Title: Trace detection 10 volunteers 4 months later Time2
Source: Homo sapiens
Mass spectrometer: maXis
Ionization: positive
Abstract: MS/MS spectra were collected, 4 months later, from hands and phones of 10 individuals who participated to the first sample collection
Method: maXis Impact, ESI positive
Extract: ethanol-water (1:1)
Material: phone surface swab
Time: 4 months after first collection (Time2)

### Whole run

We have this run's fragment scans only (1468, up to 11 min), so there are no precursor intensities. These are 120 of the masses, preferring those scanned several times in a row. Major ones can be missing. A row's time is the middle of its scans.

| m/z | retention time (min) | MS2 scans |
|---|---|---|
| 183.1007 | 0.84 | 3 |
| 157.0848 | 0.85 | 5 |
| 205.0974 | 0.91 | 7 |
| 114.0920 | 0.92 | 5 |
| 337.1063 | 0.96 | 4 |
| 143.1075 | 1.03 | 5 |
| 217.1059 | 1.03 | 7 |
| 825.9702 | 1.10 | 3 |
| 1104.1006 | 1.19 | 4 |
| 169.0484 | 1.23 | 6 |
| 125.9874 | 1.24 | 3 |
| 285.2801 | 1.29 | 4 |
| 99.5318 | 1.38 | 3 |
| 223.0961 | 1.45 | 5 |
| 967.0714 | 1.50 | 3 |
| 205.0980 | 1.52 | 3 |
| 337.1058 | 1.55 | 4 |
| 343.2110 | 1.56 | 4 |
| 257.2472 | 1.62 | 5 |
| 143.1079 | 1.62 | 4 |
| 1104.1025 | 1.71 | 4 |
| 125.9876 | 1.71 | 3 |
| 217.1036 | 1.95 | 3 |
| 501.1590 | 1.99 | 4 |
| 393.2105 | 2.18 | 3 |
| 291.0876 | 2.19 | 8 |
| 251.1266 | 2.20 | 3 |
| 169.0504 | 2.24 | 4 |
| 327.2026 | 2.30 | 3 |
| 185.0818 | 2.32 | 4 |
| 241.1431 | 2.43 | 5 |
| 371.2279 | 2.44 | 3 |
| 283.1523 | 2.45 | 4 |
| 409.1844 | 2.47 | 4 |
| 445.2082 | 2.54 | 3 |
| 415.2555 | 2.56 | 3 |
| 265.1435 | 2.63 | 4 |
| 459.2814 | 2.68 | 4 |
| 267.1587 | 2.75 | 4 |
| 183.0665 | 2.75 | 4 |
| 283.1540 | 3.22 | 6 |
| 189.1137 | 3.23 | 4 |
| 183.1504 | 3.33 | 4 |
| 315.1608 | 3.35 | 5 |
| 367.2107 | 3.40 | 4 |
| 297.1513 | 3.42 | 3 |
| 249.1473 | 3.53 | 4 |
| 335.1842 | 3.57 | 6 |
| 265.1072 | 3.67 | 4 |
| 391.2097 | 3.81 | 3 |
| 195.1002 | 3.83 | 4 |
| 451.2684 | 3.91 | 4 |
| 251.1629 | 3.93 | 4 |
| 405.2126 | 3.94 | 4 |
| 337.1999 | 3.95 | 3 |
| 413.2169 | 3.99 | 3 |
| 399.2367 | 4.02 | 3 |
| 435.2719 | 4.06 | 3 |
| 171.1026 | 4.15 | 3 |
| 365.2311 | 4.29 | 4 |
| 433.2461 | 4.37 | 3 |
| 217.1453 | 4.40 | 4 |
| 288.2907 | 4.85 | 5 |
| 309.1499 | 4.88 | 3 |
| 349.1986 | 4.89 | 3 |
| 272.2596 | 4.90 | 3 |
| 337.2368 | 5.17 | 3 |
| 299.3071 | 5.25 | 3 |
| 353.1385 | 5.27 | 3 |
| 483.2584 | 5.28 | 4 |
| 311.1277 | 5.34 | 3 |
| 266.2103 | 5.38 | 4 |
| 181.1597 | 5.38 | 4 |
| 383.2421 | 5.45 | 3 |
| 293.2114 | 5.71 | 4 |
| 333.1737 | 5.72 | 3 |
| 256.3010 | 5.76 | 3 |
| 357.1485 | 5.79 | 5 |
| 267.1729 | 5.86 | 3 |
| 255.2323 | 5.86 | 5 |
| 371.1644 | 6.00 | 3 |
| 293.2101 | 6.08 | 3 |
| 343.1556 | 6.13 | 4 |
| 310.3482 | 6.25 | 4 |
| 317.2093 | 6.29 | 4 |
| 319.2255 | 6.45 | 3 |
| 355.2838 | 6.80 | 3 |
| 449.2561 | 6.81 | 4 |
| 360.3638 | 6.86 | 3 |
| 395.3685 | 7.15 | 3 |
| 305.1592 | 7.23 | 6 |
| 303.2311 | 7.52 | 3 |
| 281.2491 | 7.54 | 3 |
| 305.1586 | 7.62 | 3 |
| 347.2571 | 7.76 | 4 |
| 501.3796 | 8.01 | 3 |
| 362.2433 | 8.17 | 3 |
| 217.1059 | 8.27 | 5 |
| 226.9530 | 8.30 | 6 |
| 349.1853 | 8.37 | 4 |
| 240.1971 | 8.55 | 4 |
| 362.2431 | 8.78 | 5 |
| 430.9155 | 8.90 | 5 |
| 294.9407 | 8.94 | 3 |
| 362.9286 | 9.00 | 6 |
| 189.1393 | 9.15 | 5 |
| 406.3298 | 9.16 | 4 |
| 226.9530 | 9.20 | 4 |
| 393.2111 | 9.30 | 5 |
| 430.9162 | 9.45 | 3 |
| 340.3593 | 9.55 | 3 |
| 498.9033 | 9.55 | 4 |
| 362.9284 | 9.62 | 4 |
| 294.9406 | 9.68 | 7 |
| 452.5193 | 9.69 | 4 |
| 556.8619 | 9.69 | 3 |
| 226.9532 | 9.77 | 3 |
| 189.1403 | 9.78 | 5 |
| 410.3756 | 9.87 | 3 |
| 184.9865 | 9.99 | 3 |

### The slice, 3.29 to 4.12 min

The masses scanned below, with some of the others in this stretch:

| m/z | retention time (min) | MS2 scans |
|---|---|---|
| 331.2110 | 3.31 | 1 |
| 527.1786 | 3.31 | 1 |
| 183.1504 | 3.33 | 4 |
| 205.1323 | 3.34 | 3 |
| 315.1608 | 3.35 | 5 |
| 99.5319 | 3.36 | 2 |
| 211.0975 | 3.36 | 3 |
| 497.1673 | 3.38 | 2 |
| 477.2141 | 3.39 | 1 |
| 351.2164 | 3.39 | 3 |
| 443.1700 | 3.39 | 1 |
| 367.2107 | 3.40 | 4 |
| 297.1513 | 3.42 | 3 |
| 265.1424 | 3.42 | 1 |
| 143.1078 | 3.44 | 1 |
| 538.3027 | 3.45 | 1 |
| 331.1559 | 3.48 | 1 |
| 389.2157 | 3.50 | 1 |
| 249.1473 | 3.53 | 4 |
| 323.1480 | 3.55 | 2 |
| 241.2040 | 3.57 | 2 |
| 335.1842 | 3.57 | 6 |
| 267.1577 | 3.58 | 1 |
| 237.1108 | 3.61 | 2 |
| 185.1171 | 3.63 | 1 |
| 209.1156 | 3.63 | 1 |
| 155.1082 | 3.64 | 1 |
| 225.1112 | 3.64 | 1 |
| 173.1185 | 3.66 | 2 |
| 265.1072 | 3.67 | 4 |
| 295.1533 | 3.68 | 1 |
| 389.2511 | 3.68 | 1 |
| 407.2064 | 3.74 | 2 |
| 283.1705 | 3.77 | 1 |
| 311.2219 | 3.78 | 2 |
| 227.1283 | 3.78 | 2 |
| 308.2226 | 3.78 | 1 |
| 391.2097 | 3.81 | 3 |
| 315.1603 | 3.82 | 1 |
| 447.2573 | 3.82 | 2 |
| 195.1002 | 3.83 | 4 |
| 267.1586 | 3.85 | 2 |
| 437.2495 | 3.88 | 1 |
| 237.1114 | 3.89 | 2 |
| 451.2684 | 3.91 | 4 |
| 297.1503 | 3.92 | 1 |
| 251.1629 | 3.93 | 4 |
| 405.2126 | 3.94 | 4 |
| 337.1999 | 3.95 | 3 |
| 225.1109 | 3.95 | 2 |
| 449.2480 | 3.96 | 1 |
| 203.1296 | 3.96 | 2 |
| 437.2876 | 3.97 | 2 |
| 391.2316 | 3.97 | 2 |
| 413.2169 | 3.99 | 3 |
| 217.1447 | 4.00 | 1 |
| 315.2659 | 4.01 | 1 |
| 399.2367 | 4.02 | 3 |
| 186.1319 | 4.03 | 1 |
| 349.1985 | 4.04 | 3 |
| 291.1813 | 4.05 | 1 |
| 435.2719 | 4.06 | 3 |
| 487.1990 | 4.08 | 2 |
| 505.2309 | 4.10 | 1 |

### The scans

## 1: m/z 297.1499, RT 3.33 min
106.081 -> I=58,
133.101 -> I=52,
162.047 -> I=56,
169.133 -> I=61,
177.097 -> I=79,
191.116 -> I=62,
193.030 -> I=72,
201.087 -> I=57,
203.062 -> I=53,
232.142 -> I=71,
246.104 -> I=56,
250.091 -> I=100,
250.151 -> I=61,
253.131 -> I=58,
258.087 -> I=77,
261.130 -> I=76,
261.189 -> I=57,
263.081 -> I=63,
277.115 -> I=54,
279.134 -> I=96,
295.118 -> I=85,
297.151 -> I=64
Best ion formula, uncertain: C19H21O3+. A better scan would help confirm this. Much of the strong signal is not assigned to this ion.

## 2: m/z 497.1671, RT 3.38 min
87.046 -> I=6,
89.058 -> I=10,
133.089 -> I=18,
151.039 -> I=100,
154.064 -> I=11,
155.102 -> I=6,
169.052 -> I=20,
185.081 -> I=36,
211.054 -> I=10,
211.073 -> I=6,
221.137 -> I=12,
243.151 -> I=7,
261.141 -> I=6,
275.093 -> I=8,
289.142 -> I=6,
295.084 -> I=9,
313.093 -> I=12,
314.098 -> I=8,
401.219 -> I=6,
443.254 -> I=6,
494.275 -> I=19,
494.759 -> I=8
Best ion formula, uncertain: C23H29O12+.
Ranked candidates for C23H28O12 [M+H]+:
COc1cc(C(=O)OCC2OC(Oc3cc(OC)c(OC)c(OC)c3)C(O)C(O)C2O)ccc1O, p=0.13
not listed, p=0.87
Annotated peaks:
m/z 87.046 C4H7O2+
m/z 89.058 C4H9O2+
m/z 151.039 C8H7O3+
m/z 185.081 C9H13O4+
m/z 211.073 C14H11O2+
m/z 221.137 C10H21O5+
m/z 275.093 C15H15O5+
m/z 289.142 C17H21O4+
m/z 295.084 C14H15O7+
m/z 313.093 C14H17O8+

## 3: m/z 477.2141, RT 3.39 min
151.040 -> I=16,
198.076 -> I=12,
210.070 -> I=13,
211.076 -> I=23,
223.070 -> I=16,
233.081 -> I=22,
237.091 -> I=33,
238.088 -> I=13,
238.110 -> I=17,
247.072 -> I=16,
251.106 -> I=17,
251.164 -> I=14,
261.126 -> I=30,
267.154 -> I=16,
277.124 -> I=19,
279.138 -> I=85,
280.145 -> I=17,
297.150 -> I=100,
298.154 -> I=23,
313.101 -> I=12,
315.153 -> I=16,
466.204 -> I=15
Best ion formula, uncertain: C25H33O9+. A better scan would help confirm this.
Annotated peaks:
m/z 151.040 C8H7O3+
m/z 211.076 C14H11O2+
m/z 233.081 C13H13O4+
m/z 237.091 C16H13O2+
m/z 247.072 C17H11O2+
m/z 251.106 C17H15O2+
m/z 251.164 C15H23O3+
m/z 261.126 C19H17O+
m/z 279.138 C19H19O2+
m/z 297.150 C19H21O3+

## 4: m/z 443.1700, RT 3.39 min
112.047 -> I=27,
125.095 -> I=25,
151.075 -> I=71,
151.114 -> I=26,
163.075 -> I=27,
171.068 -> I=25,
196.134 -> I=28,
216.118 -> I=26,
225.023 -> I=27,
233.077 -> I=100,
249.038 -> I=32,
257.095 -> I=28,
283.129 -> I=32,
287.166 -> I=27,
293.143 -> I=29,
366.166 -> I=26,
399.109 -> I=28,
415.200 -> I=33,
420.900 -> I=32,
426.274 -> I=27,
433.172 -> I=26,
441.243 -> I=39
Best ion formula, uncertain: C22H28NaO8+. Another ion of the same compound would help confirm this.

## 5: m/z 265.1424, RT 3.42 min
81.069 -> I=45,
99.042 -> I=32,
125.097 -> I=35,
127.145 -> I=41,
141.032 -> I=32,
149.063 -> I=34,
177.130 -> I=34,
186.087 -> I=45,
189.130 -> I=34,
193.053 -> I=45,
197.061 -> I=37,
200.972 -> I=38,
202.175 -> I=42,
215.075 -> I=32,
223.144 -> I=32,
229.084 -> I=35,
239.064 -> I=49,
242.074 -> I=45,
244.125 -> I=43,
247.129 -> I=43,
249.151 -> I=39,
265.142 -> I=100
Best ion formula, uncertain: C15H21O4+. A better scan would help confirm this. Much of the strong signal is not assigned to this ion.

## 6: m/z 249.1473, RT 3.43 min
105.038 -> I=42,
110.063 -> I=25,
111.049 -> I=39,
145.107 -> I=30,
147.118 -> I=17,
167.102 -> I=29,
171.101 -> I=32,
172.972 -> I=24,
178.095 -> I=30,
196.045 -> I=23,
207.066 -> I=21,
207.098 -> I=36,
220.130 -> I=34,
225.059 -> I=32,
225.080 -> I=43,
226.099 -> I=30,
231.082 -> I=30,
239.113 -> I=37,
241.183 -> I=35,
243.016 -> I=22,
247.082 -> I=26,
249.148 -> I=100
Best ion formula, uncertain: C15H21O3+. Another ion of the same compound would help confirm this. Much of the strong signal is not assigned to this ion.

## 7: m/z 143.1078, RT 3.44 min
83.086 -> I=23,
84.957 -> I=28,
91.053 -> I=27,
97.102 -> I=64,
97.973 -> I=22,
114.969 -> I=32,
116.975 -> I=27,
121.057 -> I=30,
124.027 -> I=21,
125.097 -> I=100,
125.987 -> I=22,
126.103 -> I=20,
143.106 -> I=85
Likely formula C8H14O2 ([M+H]+, ion C8H15O2+).
Ranked candidates for C8H14O2 [M+H]+:
3-Hexenyl acetate, CCC=CCCOC(C)=O, p=0.29
CCCC1CCCC(=O)O1, p=0.06
Cyclohexylacetic acid, O=C(O)CC1CCCCC1, p=0.04
not listed, p=0.61
Annotated peaks:
m/z 83.086 C6H11+ (loss of C2H4O2)
m/z 91.053 C7H7+
m/z 97.102 C7H13+ (loss of CH2O2)
m/z 125.097 C8H13O+ (loss of H2O)
m/z 143.106 C8H15O2+ (precursor)

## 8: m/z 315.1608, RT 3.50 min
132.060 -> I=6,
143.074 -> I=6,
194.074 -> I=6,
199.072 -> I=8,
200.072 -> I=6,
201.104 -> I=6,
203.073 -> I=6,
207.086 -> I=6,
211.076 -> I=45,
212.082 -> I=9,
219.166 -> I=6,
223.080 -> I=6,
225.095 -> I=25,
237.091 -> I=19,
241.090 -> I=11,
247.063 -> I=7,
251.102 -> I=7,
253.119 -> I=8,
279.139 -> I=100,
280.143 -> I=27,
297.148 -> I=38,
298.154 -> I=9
[M+H]+ of C19H22O4; a weak lead is Oc1ccc2cc1Oc1ccc(cc1)CCC(O)CC(O)CC2 or something close to it.
Ranked candidates for C19H22O4 [M+H]+:
Oc1ccc2cc1Oc1ccc(cc1)CCC(O)CC(O)CC2, p=0.19
Oc1ccc2cc1Oc1ccc(cc1)CCCCC(O)C(O)C2 (in silico), p=0.04
Oc1ccc2cc1Oc1ccc(cc1)C(O)CCCC(O)CC2, p=0.04
Oc1ccc2cc1Oc1ccc(cc1)C(O)CC(O)CCCC2, p=0.03
not listed, p=0.70
Annotated peaks:
m/z 211.076 C14H11O2+
m/z 237.091 C16H13O2+
m/z 279.139 C19H19O2+ (loss of 2 H2O)
m/z 297.148 C19H21O3+ (loss of H2O)

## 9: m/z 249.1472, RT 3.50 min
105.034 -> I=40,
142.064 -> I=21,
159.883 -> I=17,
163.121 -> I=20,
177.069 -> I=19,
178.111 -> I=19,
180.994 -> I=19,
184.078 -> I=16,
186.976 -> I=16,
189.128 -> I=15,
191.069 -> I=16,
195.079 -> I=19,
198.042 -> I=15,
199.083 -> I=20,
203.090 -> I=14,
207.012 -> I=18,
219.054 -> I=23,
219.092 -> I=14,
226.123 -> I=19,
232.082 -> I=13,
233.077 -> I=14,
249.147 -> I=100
Best ion formula, uncertain: C15H21O3+. Another ion of the same compound would help confirm this. Much of the strong signal is not assigned to this ion.

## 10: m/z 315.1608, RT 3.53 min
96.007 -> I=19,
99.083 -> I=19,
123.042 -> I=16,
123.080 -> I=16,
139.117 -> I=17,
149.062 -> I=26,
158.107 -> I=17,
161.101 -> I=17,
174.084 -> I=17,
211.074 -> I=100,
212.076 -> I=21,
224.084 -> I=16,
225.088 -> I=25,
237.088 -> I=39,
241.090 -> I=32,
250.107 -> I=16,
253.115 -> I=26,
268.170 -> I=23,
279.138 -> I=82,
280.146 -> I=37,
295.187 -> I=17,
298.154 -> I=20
Best ion formula, uncertain: C19H23O4+.

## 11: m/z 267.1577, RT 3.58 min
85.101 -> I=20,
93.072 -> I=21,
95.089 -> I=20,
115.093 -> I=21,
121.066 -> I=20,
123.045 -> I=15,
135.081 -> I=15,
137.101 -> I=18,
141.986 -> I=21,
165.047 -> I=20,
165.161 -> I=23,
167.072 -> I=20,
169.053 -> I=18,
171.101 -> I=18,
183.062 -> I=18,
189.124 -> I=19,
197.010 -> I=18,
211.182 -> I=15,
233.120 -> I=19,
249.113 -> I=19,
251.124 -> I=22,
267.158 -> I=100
Best ion formula, uncertain: C15H23O4+. A better scan would help confirm this. Much of the strong signal is not assigned to this ion.

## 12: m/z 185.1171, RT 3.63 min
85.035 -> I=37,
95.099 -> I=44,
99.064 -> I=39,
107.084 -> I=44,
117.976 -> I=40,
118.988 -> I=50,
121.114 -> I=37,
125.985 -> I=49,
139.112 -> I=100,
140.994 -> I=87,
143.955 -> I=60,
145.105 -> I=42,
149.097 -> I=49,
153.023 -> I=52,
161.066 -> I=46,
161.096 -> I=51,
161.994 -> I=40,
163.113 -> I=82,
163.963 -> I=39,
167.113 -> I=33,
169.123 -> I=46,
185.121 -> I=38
Best ion formula, uncertain: C10H17O3+. Much of the strong signal is not assigned to this ion.

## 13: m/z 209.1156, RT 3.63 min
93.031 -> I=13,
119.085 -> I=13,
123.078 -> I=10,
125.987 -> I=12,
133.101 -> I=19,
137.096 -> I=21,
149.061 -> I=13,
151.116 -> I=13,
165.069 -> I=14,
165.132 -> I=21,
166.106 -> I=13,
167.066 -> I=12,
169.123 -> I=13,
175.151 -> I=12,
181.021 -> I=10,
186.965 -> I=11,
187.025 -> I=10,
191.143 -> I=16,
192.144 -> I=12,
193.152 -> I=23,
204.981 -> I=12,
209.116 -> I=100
Best ion formula, uncertain: C12H17O3+. A better scan would help confirm this.

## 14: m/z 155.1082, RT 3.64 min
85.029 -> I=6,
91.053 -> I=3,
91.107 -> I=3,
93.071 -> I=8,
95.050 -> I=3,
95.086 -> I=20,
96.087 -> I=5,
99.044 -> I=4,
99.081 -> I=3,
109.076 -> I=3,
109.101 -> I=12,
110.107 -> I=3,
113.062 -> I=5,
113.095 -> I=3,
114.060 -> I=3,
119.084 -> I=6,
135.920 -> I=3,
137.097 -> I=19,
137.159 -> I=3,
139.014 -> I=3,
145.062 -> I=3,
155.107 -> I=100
Likely formula C9H14O2 ([M+H]+, ion C9H15O2+).
Ranked candidates for C9H14O2 [M+H]+:
5-pent-1-enyloxolan-2-one, CCCC=CC1CCC(=O)O1, p=0.13
5-(3-methylbut-1-enyl)oxolan-2-one, CC(C)C=CC1CCC(=O)O1, p=0.04
not listed, p=0.83
Annotated peaks:
m/z 85.029 C4H5O2+ (loss of C5H10)
m/z 91.053 C7H7+
m/z 93.071 C7H9+ (loss of C2H6O2)
m/z 95.050 C6H7O+ (loss of C3H8O)
m/z 95.086 C7H11+ (loss of C2H4O2)
m/z 99.044 C5H7O2+ (loss of C4H8)
m/z 99.081 C6H11O+ (loss of C3H4O)
m/z 109.101 C8H13+ (loss of CH2O2)
m/z 113.095 C7H13O+ (loss of C2H2O)
m/z 119.084 C9H11+ (loss of 2 H2O)
m/z 137.097 C9H13O+ (loss of H2O)
m/z 155.107 C9H15O2+ (precursor)

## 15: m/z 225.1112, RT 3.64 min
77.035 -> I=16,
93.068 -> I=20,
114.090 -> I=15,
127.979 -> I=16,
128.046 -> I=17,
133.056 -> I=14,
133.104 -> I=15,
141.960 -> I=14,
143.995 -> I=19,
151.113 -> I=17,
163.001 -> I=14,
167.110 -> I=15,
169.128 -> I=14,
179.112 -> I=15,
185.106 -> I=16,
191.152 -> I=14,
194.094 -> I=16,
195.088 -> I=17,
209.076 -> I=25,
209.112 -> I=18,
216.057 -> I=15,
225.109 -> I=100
Best ion formula, uncertain: C12H17O4+. Another ion of the same compound would help confirm this. Much of the strong signal is not assigned to this ion.

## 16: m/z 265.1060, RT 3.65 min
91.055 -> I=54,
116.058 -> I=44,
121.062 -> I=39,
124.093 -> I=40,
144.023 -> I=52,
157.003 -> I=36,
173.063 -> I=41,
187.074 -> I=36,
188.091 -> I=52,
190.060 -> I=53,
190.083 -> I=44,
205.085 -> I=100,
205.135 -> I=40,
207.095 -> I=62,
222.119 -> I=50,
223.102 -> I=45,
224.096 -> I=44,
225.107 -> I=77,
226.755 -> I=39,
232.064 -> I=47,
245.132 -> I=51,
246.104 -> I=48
The ion is C14H17O5+. A better scan would help confirm this. Much of the strong signal is not assigned to this ion.

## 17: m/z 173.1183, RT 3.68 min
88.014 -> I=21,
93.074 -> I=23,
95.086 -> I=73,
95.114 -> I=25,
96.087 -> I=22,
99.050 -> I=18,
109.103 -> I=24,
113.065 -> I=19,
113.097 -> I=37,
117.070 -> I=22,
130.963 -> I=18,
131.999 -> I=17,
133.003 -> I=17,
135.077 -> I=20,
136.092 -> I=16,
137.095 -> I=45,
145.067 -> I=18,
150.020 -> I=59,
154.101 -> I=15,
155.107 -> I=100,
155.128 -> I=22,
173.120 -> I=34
Likely formula C9H16O3 ([M+H]+, ion C9H17O3+).

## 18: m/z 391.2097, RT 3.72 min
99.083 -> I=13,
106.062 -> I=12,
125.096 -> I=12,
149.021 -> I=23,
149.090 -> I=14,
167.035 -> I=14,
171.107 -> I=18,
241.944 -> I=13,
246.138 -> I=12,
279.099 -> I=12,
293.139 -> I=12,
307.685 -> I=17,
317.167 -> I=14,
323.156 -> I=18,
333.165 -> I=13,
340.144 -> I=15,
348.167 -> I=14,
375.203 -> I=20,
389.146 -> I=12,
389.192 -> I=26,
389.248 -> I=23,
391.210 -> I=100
Best ion formula, uncertain: C20H32NaO6+.

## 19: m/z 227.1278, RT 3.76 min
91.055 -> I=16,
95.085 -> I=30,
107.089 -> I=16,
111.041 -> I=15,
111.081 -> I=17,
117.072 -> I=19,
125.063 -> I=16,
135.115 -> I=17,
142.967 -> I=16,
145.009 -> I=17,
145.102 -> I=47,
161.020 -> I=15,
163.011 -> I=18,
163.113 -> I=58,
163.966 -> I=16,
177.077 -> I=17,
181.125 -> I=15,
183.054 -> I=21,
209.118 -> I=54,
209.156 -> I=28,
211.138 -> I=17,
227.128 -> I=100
The ion is C12H19O4+.

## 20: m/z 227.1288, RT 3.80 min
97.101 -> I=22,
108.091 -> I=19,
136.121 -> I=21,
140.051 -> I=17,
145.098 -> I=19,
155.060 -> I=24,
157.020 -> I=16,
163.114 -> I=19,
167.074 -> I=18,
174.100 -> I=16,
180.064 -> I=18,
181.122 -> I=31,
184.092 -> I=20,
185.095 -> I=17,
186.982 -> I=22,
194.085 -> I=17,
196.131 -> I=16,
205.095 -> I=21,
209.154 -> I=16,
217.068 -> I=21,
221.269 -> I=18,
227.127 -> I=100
Best ion formula, uncertain: C12H19O4+. Much of the strong signal is not assigned to this ion.

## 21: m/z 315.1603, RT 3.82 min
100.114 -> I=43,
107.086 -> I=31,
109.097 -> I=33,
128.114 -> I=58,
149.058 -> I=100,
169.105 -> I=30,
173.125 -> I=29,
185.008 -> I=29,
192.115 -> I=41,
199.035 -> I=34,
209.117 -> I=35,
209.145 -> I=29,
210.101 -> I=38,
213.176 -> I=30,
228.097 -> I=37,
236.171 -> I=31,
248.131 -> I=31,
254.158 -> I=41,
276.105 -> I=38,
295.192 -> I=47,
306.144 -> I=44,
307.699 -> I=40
Best ion formula, uncertain: C19H23O4+. A better scan would help confirm this. Much of the strong signal is not assigned to this ion.

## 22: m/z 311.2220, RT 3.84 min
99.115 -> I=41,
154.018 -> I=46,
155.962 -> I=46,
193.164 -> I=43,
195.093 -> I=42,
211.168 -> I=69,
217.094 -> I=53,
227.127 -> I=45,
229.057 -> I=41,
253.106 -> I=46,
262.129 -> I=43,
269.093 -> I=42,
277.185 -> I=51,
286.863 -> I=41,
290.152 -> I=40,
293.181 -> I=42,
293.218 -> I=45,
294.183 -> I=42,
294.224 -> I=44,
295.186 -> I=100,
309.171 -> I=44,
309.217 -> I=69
Best ion formula, uncertain: C18H31O4+. A better scan would help confirm this. Much of the strong signal is not assigned to this ion.

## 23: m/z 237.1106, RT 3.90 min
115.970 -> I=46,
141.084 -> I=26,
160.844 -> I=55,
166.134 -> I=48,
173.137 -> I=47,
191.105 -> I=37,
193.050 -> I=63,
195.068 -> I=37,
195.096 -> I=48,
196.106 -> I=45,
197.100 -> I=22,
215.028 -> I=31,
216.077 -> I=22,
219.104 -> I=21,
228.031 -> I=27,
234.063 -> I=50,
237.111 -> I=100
Best ion formula, uncertain: C11H18NaO4+. Another ion of the same compound would help confirm this. Much of the strong signal is not assigned to this ion.

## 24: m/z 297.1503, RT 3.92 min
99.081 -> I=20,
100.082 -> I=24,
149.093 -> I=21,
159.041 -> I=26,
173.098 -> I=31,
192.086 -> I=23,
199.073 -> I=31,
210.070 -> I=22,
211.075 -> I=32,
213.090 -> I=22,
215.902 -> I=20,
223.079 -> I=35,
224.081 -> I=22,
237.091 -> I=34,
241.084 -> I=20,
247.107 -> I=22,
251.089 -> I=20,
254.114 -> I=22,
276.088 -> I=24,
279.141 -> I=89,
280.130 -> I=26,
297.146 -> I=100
Best ion formula, uncertain: C19H21O3+.

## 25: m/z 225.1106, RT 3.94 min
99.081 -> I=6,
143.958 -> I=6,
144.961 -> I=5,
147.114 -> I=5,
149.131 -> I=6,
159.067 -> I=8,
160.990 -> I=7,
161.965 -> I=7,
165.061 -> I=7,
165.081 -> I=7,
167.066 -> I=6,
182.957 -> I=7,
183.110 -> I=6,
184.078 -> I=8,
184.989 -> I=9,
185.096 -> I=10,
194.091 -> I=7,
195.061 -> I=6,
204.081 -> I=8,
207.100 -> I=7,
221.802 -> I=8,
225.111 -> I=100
Best ion formula, uncertain: C10H18NaO4+. Another ion of the same compound would help confirm this.

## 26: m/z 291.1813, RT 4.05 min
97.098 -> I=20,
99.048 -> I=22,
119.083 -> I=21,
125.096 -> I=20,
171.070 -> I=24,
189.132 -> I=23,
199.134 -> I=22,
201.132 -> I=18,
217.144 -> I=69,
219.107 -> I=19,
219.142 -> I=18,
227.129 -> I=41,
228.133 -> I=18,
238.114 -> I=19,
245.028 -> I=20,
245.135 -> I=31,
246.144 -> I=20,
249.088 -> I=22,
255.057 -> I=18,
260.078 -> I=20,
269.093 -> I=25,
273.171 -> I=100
Best ion formula, uncertain: C14H27O6+. A better scan would help confirm this.

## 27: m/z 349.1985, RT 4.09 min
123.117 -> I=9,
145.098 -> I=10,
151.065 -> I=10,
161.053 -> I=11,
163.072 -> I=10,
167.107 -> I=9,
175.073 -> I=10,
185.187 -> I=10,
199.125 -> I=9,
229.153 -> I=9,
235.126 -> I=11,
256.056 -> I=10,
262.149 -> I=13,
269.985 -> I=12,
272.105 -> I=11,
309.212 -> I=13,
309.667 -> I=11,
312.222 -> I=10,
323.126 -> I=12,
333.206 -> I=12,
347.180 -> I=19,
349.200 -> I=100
Best ion formula, uncertain: C18H30NaO5+. Another ion of the same compound would help confirm this.

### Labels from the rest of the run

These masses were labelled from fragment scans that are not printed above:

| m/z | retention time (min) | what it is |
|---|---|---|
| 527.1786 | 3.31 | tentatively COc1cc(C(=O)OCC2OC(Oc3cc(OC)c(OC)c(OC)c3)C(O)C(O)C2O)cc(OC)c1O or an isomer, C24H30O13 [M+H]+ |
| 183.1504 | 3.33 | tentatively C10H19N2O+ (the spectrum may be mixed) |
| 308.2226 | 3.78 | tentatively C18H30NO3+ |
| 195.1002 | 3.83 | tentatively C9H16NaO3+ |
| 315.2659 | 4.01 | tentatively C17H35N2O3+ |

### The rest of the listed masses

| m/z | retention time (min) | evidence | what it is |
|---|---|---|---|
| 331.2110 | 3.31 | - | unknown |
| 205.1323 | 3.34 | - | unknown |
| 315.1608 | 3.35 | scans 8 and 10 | tentatively Oc1ccc2cc1Oc1ccc(cc1)CCC(O)CC(O)CC2 or an isomer, C19H22O4 [M+H]+ |
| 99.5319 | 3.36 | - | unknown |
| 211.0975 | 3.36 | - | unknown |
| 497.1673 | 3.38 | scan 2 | tentatively C23H29O12+ |
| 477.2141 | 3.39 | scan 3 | tentatively C25H33O9+ |
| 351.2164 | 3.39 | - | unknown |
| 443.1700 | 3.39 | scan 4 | tentatively C22H28NaO8+ |
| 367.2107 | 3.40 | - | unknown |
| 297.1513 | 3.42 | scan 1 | tentatively C19H21O3+ (the spectrum may be mixed) |
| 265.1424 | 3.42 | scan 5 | tentatively C15H21O4+ (the spectrum may be mixed) |
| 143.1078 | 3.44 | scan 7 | probably C8H14O2 [M+H]+ |
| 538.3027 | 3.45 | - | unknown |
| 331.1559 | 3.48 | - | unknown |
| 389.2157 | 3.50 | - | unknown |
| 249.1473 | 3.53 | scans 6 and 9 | tentatively C15H21O3+ (the spectrum may be mixed) |
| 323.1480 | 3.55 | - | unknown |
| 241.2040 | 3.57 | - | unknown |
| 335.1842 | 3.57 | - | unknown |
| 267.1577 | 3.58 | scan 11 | tentatively C15H23O4+ (the spectrum may be mixed) |
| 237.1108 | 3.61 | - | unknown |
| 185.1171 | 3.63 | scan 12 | tentatively C10H17O3+ (the spectrum may be mixed) |
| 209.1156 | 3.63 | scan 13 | tentatively C12H17O3+ |
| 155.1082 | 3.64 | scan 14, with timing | probably [M+H-H2O]+ of the molecule that gives 173.1185 (C9H16O3) |
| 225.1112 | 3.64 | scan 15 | tentatively C12H17O4+ (the spectrum may be mixed) |
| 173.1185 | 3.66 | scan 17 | probably C9H16O3 [M+H]+ |
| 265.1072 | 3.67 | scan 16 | probably C14H17O5+ (the spectrum may be mixed) |
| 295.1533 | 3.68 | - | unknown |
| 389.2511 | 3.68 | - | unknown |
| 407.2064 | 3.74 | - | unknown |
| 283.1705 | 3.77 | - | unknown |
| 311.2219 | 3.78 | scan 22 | tentatively C18H31O4+ (the spectrum may be mixed) |
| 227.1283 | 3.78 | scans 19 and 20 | probably C12H19O4+ |
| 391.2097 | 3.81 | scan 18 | tentatively C20H32NaO6+ |
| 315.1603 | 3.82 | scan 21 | tentatively C19H23O4+ (the spectrum may be mixed) |
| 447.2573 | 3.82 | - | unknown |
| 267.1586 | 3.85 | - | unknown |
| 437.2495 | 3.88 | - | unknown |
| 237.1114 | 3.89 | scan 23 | tentatively C11H18NaO4+ (the spectrum may be mixed) |
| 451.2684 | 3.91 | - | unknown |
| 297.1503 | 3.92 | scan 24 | tentatively C19H21O3+ |
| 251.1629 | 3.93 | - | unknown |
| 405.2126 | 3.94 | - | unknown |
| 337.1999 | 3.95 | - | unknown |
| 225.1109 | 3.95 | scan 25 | tentatively C10H18NaO4+ |
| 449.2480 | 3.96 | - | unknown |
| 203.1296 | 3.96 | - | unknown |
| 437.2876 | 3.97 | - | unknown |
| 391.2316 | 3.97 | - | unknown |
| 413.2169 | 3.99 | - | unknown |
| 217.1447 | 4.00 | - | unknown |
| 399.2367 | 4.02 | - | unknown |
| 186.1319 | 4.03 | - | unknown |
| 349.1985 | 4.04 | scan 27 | tentatively C18H30NaO5+ |
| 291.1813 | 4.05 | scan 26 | tentatively C14H27O6+ |
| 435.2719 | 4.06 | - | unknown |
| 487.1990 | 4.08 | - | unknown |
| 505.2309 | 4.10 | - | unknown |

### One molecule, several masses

- At 3.66 min, 2 masses probably come from one molecule, C9H16O3: 173.1185 [M+H]+ and 155.1082 [M+H-H2O]+.